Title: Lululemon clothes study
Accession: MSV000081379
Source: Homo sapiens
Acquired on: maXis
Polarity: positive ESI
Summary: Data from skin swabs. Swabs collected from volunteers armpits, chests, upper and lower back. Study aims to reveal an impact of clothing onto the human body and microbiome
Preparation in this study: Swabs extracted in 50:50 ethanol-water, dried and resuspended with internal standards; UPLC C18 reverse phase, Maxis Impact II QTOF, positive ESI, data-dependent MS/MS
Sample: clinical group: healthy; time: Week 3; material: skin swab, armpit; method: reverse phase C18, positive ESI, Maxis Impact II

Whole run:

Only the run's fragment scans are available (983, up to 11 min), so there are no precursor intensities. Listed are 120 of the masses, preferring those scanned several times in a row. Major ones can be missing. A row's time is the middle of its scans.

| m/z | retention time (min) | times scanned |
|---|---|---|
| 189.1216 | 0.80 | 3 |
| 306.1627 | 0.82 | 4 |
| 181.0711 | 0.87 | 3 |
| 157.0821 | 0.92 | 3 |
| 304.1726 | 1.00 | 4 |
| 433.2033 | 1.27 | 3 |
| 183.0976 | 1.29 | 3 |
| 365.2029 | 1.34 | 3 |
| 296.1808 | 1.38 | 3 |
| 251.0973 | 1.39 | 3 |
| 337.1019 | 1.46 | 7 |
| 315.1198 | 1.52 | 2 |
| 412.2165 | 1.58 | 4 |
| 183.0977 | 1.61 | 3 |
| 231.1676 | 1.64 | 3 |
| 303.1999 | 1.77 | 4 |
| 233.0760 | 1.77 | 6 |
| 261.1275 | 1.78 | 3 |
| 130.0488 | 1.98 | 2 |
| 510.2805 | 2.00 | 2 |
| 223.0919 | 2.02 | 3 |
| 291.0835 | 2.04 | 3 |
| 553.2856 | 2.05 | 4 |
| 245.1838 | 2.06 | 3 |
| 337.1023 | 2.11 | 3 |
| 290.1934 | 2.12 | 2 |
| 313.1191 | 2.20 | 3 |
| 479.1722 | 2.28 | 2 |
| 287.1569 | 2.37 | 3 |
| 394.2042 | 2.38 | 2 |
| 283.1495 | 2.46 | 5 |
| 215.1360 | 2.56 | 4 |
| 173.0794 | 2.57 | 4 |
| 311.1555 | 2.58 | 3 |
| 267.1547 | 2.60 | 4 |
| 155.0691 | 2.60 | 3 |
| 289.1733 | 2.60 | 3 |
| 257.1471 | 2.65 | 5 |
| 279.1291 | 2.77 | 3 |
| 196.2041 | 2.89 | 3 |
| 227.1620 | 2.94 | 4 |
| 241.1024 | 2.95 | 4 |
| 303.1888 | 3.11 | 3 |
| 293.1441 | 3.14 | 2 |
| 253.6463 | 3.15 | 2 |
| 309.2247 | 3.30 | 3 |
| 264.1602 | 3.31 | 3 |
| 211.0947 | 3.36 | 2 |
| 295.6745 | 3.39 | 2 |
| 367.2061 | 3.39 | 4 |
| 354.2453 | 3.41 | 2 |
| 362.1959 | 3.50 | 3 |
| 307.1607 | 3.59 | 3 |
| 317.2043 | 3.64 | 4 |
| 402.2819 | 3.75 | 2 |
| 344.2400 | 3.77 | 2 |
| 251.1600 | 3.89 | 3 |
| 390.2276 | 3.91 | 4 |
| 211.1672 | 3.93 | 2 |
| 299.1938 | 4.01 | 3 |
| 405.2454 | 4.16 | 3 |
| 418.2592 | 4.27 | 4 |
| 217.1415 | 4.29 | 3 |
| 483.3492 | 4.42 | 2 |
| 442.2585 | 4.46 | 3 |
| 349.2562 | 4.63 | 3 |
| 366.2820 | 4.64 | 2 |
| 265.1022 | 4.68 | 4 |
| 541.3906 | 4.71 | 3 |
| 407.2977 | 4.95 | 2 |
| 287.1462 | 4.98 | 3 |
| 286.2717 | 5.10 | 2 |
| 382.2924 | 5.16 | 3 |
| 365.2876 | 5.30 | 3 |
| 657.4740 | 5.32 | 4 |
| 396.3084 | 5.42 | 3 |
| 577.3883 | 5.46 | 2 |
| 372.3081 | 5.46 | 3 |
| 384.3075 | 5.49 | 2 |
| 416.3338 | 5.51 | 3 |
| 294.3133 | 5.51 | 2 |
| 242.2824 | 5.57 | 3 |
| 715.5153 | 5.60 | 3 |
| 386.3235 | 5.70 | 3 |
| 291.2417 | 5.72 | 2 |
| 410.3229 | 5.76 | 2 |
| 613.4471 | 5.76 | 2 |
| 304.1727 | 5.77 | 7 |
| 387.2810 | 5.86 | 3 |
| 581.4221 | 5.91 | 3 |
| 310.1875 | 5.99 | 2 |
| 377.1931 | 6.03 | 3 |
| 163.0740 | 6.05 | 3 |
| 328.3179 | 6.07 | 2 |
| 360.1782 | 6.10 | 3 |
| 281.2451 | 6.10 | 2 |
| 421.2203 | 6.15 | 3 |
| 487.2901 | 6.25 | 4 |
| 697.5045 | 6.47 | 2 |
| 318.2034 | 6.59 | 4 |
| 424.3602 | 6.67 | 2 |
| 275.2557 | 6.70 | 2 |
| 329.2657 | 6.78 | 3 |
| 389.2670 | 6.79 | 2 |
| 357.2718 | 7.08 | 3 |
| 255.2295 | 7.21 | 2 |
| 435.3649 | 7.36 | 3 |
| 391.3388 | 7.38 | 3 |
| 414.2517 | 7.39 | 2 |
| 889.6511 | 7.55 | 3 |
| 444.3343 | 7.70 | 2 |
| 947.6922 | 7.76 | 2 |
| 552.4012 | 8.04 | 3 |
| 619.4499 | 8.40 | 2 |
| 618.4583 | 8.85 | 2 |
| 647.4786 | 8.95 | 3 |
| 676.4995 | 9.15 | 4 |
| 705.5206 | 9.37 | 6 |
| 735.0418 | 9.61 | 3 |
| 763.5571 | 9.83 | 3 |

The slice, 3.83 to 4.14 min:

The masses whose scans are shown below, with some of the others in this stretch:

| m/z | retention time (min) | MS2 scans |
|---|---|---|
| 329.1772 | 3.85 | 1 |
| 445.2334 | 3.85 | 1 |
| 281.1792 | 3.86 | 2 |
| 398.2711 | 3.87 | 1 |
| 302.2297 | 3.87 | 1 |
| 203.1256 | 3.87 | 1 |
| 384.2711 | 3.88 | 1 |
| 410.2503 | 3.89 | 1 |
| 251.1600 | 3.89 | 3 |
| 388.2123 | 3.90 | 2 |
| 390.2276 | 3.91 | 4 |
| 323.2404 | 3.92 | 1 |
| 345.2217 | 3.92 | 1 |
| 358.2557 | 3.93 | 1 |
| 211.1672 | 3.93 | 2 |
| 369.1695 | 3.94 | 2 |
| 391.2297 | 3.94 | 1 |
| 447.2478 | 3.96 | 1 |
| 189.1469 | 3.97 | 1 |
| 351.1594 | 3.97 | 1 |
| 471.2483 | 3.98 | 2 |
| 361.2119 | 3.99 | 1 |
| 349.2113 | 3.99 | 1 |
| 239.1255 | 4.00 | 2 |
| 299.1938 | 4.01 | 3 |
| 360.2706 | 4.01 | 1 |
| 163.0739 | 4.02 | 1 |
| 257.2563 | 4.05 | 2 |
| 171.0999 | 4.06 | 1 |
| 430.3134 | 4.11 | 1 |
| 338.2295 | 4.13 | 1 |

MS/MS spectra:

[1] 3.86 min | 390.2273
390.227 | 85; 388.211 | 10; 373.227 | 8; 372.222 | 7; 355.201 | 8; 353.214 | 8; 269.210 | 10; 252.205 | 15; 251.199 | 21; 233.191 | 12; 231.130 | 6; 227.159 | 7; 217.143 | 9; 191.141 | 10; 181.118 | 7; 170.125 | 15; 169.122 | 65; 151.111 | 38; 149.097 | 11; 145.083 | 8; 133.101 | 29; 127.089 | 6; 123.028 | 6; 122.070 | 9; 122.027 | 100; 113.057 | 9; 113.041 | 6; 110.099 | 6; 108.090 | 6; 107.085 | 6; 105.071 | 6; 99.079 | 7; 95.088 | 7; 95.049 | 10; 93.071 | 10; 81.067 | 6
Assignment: Best ion formula, uncertain: C19H36NO5S+. A better scan would help confirm this. Confidence 0.58.
Peak assignments:
  390.227 C19H36NO5S+ (precursor)
  372.222 C19H34NO4S+ loss of H2O
  269.210 C16H29O3+
  251.199 C16H27O2+
  217.143 C11H21O4+
  191.141 C13H19O+
  169.122 C10H17O2+
  151.111 C10H15O+
  149.097 C10H13O+
  133.101 C10H13+
  122.027 C3H8NO2S+
  113.041 C6H9S+
  107.085 C8H11+
  105.071 C8H9+
  99.079 C6H11O+
  95.049 C6H7O+
  93.071 C7H9+

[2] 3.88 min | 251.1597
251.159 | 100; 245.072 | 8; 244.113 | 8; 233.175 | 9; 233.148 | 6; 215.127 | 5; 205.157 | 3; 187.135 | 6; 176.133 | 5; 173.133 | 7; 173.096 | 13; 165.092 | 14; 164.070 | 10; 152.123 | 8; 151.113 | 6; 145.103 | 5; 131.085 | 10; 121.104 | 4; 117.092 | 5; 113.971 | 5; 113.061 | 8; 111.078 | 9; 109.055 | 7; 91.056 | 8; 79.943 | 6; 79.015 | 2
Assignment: Neutral losses: H2O to 233.148, CH2O2 to 205.157.

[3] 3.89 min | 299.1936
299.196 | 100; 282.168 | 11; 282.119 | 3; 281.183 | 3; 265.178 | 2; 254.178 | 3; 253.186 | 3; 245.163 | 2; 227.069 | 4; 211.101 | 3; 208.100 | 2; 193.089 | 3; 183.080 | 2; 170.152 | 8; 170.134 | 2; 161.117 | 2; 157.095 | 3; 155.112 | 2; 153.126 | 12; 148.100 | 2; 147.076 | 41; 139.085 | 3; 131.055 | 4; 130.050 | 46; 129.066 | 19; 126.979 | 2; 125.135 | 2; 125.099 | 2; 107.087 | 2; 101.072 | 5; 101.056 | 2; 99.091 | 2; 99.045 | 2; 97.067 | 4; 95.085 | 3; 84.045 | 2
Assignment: Likely formula C15H26N2O4 ([M+H]+, ion C15H27N2O4+). Confidence 0.84. Class: Carboxylic acids and derivatives.
Peak assignments:
  299.196 C15H27N2O4+ (precursor)
  282.168 C15H24NO4+ loss of NH3
  245.163 C15H21N2O+ loss of 3 H2O
  170.152 C10H20NO+
  161.117 C8H17O3+
  153.126 C10H17O+
  147.076 C5H11N2O3+
  139.085 C7H11N2O+
  130.050 C5H8NO3+
  129.066 C5H9N2O2+
  107.087 C8H11+
  101.072 C4H9N2O+
  99.091 C5H11N2+
  99.045 C5H7O2+
  95.085 C7H11+
  84.045 C4H6NO+

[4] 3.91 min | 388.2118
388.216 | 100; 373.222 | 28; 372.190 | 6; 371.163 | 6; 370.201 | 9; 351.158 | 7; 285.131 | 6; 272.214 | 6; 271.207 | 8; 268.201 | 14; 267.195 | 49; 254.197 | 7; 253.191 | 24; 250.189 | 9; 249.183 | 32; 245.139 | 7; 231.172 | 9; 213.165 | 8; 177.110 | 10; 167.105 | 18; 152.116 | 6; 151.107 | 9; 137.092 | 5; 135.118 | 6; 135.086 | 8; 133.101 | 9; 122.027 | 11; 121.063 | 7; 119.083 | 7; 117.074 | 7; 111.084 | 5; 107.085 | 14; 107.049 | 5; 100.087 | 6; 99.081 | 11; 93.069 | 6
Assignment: Likely formula C19H33NO5S ([M+H]+, ion C19H34NO5S+). A better scan would help confirm this. Confidence 0.77.
Peak assignments:
  388.216 C19H34NO5S+ (precursor)
  370.201 C19H32NO4S+ loss of H2O
  285.131 C18H21OS+
  271.207 C16H31OS+
  267.195 C16H27O3+
  249.183 C16H25O2+
  245.139 C12H21O5+
  213.165 C16H21+
  167.105 C10H15O2+
  135.118 C10H15+
  135.086 C6H15OS+
  133.101 C10H13+
  122.027 C3H8NO2S+
  117.074 C6H13S+
  107.085 C8H11+
  107.049 C7H7O+
  99.081 C6H11O+
  93.069 C7H9+

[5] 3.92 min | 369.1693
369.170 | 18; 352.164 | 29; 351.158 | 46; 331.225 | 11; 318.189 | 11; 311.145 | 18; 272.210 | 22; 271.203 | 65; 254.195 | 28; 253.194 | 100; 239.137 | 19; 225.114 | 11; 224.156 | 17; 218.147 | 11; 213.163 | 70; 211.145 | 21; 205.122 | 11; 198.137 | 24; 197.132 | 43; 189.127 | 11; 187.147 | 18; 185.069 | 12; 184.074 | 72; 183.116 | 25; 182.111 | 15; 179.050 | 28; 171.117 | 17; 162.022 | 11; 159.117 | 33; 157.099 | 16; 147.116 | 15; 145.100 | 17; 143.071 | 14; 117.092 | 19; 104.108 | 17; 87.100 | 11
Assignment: Neutral losses: H2O to 351.158. By mass alone: 104.108 C5H14NO+.

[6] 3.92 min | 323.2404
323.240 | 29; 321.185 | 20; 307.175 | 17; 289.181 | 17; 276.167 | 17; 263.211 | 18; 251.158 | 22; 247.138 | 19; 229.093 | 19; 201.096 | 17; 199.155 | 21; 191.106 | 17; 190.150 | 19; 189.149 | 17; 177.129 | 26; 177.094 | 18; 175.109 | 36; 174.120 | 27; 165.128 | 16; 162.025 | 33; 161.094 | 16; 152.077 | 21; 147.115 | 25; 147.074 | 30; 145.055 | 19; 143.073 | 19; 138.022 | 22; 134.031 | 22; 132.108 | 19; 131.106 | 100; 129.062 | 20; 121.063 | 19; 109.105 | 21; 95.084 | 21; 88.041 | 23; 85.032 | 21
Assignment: Best ion formula, uncertain: C16H35O6+. The call may need more than this one scan. Some main peaks are unassigned, so the spectrum may be mixed.

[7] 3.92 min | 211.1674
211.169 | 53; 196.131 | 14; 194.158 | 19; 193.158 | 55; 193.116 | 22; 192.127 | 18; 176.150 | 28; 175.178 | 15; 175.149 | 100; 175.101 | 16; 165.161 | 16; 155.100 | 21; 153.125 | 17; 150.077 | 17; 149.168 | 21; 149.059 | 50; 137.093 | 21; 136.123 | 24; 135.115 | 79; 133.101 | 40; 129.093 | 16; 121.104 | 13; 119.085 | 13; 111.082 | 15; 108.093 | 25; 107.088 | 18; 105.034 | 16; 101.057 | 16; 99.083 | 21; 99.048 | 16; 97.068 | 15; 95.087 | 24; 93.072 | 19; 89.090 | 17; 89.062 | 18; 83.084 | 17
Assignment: Best ion formula, uncertain: C13H23O2+.

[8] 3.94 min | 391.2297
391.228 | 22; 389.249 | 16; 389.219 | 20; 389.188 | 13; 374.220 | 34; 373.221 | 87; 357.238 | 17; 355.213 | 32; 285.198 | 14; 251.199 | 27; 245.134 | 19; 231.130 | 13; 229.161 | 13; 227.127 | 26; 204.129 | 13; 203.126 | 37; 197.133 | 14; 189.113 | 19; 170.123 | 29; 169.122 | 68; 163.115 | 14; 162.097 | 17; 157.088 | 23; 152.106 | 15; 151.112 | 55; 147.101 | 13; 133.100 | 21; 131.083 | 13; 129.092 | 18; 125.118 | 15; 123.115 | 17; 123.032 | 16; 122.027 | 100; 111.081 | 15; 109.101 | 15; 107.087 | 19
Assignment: Composition C19H35O8+; not identified further. Confidence 0.92. Class: Fatty Acyls. A better scan would help confirm this.
Peak assignments:
  373.221 C19H33O7+ loss of H2O
  355.213 C19H31O6+ loss of 2 H2O
  251.199 C16H27O2+
  229.161 C16H21O+
  227.127 C12H19O4+
  203.126 C10H19O4+
  197.133 C15H17+
  189.113 C9H17O4+
  169.122 C10H17O2+
  151.112 C10H15O+
  147.101 C7H15O3+
  133.100 C10H13+
  129.092 C7H13O2+
  111.081 C7H11O+
  109.101 C8H13+
  107.087 C8H11+

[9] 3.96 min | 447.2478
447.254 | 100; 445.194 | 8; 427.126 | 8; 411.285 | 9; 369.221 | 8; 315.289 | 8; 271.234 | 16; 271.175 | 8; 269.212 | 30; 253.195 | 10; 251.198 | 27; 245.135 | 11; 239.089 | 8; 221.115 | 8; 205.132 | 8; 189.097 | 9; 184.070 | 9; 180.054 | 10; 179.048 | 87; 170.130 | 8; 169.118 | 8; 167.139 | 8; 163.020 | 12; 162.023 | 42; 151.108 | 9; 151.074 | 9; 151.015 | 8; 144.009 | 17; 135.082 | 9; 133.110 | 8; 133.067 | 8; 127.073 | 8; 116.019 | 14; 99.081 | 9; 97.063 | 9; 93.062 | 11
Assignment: Likely formula C21H38N2O6S ([M+H]+, ion C21H39N2O6S+). Confidence 0.85. Class: Carboxylic acids and derivatives. A better scan would help confirm this.
Peak assignments:
  447.254 C21H39N2O6S+ (precursor)
  369.221 C19H33N2O3S+ loss of C2H6O3
  315.289 C19H39O3+
  271.175 C15H27O2S+
  269.212 C16H29O3+
  253.195 C19H25+
  205.132 C12H17N2O+
  163.020 C9H7OS+
  162.023 C5H8NO3S+
  151.108 C5H15N2O3+
  151.074 C9H11O2+
  135.082 C9H11O+
  99.081 C6H11O+
  97.063 C6H9O+

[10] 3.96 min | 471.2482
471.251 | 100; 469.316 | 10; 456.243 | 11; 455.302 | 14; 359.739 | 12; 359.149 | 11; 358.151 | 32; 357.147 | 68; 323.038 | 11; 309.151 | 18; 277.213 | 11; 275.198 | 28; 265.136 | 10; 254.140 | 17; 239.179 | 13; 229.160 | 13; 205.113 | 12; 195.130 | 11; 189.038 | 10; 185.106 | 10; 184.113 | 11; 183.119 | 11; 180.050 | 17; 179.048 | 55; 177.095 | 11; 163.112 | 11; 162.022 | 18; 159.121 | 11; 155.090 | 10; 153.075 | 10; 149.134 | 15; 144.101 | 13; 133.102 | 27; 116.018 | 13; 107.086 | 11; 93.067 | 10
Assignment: By mass alone: 149.134 C11H17+, 107.086 C8H11+.

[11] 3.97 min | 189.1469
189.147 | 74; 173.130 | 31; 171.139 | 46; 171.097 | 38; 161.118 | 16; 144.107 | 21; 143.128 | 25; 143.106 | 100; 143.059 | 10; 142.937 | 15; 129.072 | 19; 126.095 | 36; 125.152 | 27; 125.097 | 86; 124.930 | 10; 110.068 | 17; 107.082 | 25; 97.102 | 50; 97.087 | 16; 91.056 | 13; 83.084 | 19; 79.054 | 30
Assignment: Likely formula C10H20O3 ([M+H]+, ion C10H21O3+). A better scan would help confirm this. Confidence 0.83.
Peak assignments:
  189.147 C10H21O3+ (precursor)
  171.139 C10H19O2+ loss of H2O
  161.118 C8H17O3+ loss of C2H4
  143.106 C8H15O2+ loss of C2H6O
  125.097 C8H13O+
  97.102 C7H13+ loss of C3H8O3
  91.056 C7H7+
  83.084 C6H11+
  79.054 C6H7+
Structure candidates for C10H20O3 [M+H]+, most likely first:
  0.25 r-ethyl-3-hydroxyoctanoate, CCCCCC(O)CC(=O)OCC
  0.08 ethyl 8-hydroxyoctanoate, CCOC(=O)CCCCCCCO
  0.03 CCOC(=O)CCC(C)CC(C)O (in silico)
  0.64 none of these

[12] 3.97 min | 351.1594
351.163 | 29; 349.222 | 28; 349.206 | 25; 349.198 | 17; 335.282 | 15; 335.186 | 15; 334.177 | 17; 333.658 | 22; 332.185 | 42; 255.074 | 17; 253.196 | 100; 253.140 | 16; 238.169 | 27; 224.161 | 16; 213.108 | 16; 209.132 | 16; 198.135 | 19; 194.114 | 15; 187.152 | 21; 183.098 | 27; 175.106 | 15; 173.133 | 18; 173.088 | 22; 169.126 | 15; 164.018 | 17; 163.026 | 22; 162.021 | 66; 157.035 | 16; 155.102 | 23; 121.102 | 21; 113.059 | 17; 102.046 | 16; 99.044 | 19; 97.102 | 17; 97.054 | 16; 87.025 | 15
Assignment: By mass alone: 121.102 C9H13+, 97.102 C7H13+.

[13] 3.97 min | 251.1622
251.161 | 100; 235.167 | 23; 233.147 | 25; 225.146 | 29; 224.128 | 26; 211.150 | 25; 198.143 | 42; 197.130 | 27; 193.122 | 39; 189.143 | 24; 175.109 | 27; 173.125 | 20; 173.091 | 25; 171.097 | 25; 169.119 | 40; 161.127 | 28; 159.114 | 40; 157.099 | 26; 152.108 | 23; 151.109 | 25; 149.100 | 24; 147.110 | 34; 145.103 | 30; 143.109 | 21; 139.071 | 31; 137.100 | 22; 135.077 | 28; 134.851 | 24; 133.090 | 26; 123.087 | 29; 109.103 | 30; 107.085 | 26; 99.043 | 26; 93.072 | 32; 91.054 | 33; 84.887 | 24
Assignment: Best ion formula, uncertain: C15H23O3+. A better scan would help confirm this. Some main peaks are unassigned, so the spectrum may be mixed.

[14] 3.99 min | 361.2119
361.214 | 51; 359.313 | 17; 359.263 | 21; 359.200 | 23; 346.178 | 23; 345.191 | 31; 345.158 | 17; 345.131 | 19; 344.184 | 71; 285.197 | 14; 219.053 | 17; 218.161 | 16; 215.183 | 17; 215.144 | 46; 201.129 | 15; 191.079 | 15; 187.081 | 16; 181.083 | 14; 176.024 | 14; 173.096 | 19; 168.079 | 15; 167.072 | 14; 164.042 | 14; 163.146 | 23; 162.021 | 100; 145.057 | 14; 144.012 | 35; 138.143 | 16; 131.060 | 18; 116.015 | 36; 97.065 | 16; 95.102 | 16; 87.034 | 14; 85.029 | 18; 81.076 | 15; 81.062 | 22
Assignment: Neutral losses: NH3 to 344.184. Candidate ion formulas, none certain: C20H29N2O4+, score 0.52. If C20H29N2O4+: assigned product ions: 344.184 C20H26NO4+, 285.197 C18H25N2O+, 215.144 C15H19O+, 201.129 C14H17O+, 173.096 C12H13O+, 167.072 C9H11O3+, 163.146 C7H19N2O2+, 131.060 C8H7N2+, 97.065 C6H9O+, 85.029 C4H5O2+.

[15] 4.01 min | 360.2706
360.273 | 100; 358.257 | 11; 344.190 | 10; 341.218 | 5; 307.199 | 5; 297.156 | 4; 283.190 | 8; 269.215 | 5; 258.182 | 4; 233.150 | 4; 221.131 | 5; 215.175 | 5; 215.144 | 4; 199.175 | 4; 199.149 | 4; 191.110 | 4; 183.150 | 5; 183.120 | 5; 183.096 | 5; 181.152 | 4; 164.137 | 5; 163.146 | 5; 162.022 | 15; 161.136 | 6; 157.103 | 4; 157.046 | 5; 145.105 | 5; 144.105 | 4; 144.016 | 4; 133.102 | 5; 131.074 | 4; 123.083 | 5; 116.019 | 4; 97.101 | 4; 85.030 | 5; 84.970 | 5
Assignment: By mass alone: 97.101 C7H13+, 85.030 C4H5O2+.

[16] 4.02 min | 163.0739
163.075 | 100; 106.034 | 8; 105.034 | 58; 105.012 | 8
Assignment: Best ion formula, uncertain: C10H11O2+. May be an in-source fragment. Confidence 0.54.
Peak assignments:
  163.075 C10H11O2+ (precursor)
  105.034 C7H5O+ loss of C3H6O

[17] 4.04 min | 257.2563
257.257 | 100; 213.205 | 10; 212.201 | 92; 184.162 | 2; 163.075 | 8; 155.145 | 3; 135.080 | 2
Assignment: Best ion formula, uncertain: C15H33N2O+. A better scan would help confirm this. Confidence 0.71.
Peak assignments:
  257.257 C15H33N2O+ (precursor)
  212.201 C13H26NO+ loss of C2H7N
Structure candidates for C15H32N2O [M+H]+, most likely first:
  0.05 N-[3-(dimethylamino)propyl]decanamide, CCCCCCCCCC(=O)NCCCN(C)C
  0.04 N-[3-(ethylamino)propyl]decanamide, CCCCCCCCCC(=O)NCCCNCC
  0.03 N-[2-(dimethylamino)ethyl]undecanamide, CCCCCCCCCCC(=O)NCCN(C)C
  0.88 none of these

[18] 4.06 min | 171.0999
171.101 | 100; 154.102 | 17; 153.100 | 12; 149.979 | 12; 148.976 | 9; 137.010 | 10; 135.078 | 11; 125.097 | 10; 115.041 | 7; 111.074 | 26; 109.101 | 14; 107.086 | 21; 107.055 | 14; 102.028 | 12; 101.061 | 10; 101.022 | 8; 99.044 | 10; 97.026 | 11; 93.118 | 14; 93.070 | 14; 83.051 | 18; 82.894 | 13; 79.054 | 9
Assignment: Composition C9H15O3+; not identified further. A better scan would help confirm this.

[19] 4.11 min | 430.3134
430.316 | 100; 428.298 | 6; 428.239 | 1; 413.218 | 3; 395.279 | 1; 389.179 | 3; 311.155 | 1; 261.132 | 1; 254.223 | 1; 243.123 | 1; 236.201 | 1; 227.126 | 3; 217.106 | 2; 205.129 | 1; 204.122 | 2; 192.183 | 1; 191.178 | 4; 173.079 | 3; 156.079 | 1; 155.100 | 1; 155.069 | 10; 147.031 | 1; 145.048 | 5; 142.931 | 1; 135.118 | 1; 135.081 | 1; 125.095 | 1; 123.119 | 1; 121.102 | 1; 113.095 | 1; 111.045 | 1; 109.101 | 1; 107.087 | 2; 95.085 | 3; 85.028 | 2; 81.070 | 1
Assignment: By mass alone: 135.118 C10H15+, 123.119 C9H15+, 121.102 C9H13+, 107.087 C8H11+.

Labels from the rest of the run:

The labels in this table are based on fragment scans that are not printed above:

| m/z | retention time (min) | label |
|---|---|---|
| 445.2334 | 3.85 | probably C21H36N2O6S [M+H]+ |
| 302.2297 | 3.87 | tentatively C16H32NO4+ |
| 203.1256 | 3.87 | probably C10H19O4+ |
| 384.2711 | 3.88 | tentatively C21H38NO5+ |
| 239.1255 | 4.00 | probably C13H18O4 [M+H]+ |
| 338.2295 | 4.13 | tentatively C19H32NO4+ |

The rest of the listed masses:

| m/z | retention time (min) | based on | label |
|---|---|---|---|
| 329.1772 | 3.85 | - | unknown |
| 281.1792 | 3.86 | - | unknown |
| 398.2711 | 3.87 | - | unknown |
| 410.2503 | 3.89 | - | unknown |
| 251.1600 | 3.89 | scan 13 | tentatively C15H23O3+ (the spectrum may be mixed) |
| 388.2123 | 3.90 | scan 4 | probably C19H33NO5S [M+H]+ |
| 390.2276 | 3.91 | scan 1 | tentatively C19H36NO5S+ |
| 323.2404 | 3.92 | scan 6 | tentatively C16H35O6+ (the spectrum may be mixed) |
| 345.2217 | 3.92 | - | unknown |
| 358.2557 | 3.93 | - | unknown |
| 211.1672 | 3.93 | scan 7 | tentatively C13H23O2+ |
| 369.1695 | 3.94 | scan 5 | unknown |
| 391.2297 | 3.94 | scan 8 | probably C19H35O8+ |
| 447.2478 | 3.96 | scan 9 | probably C21H38N2O6S [M+H]+ |
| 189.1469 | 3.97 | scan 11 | probably C10H20O3 [M+H]+ |
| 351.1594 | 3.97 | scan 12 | unknown |
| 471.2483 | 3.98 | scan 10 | unknown |
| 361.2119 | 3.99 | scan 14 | unknown |
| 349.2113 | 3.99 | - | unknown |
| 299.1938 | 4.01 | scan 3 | probably C15H26N2O4 [M+H]+ |
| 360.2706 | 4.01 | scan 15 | unknown |
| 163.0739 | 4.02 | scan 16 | tentatively C10H11O2+ |
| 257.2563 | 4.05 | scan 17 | tentatively C15H33N2O+ |
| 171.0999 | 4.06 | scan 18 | probably C9H15O3+ |
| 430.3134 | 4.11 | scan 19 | unknown |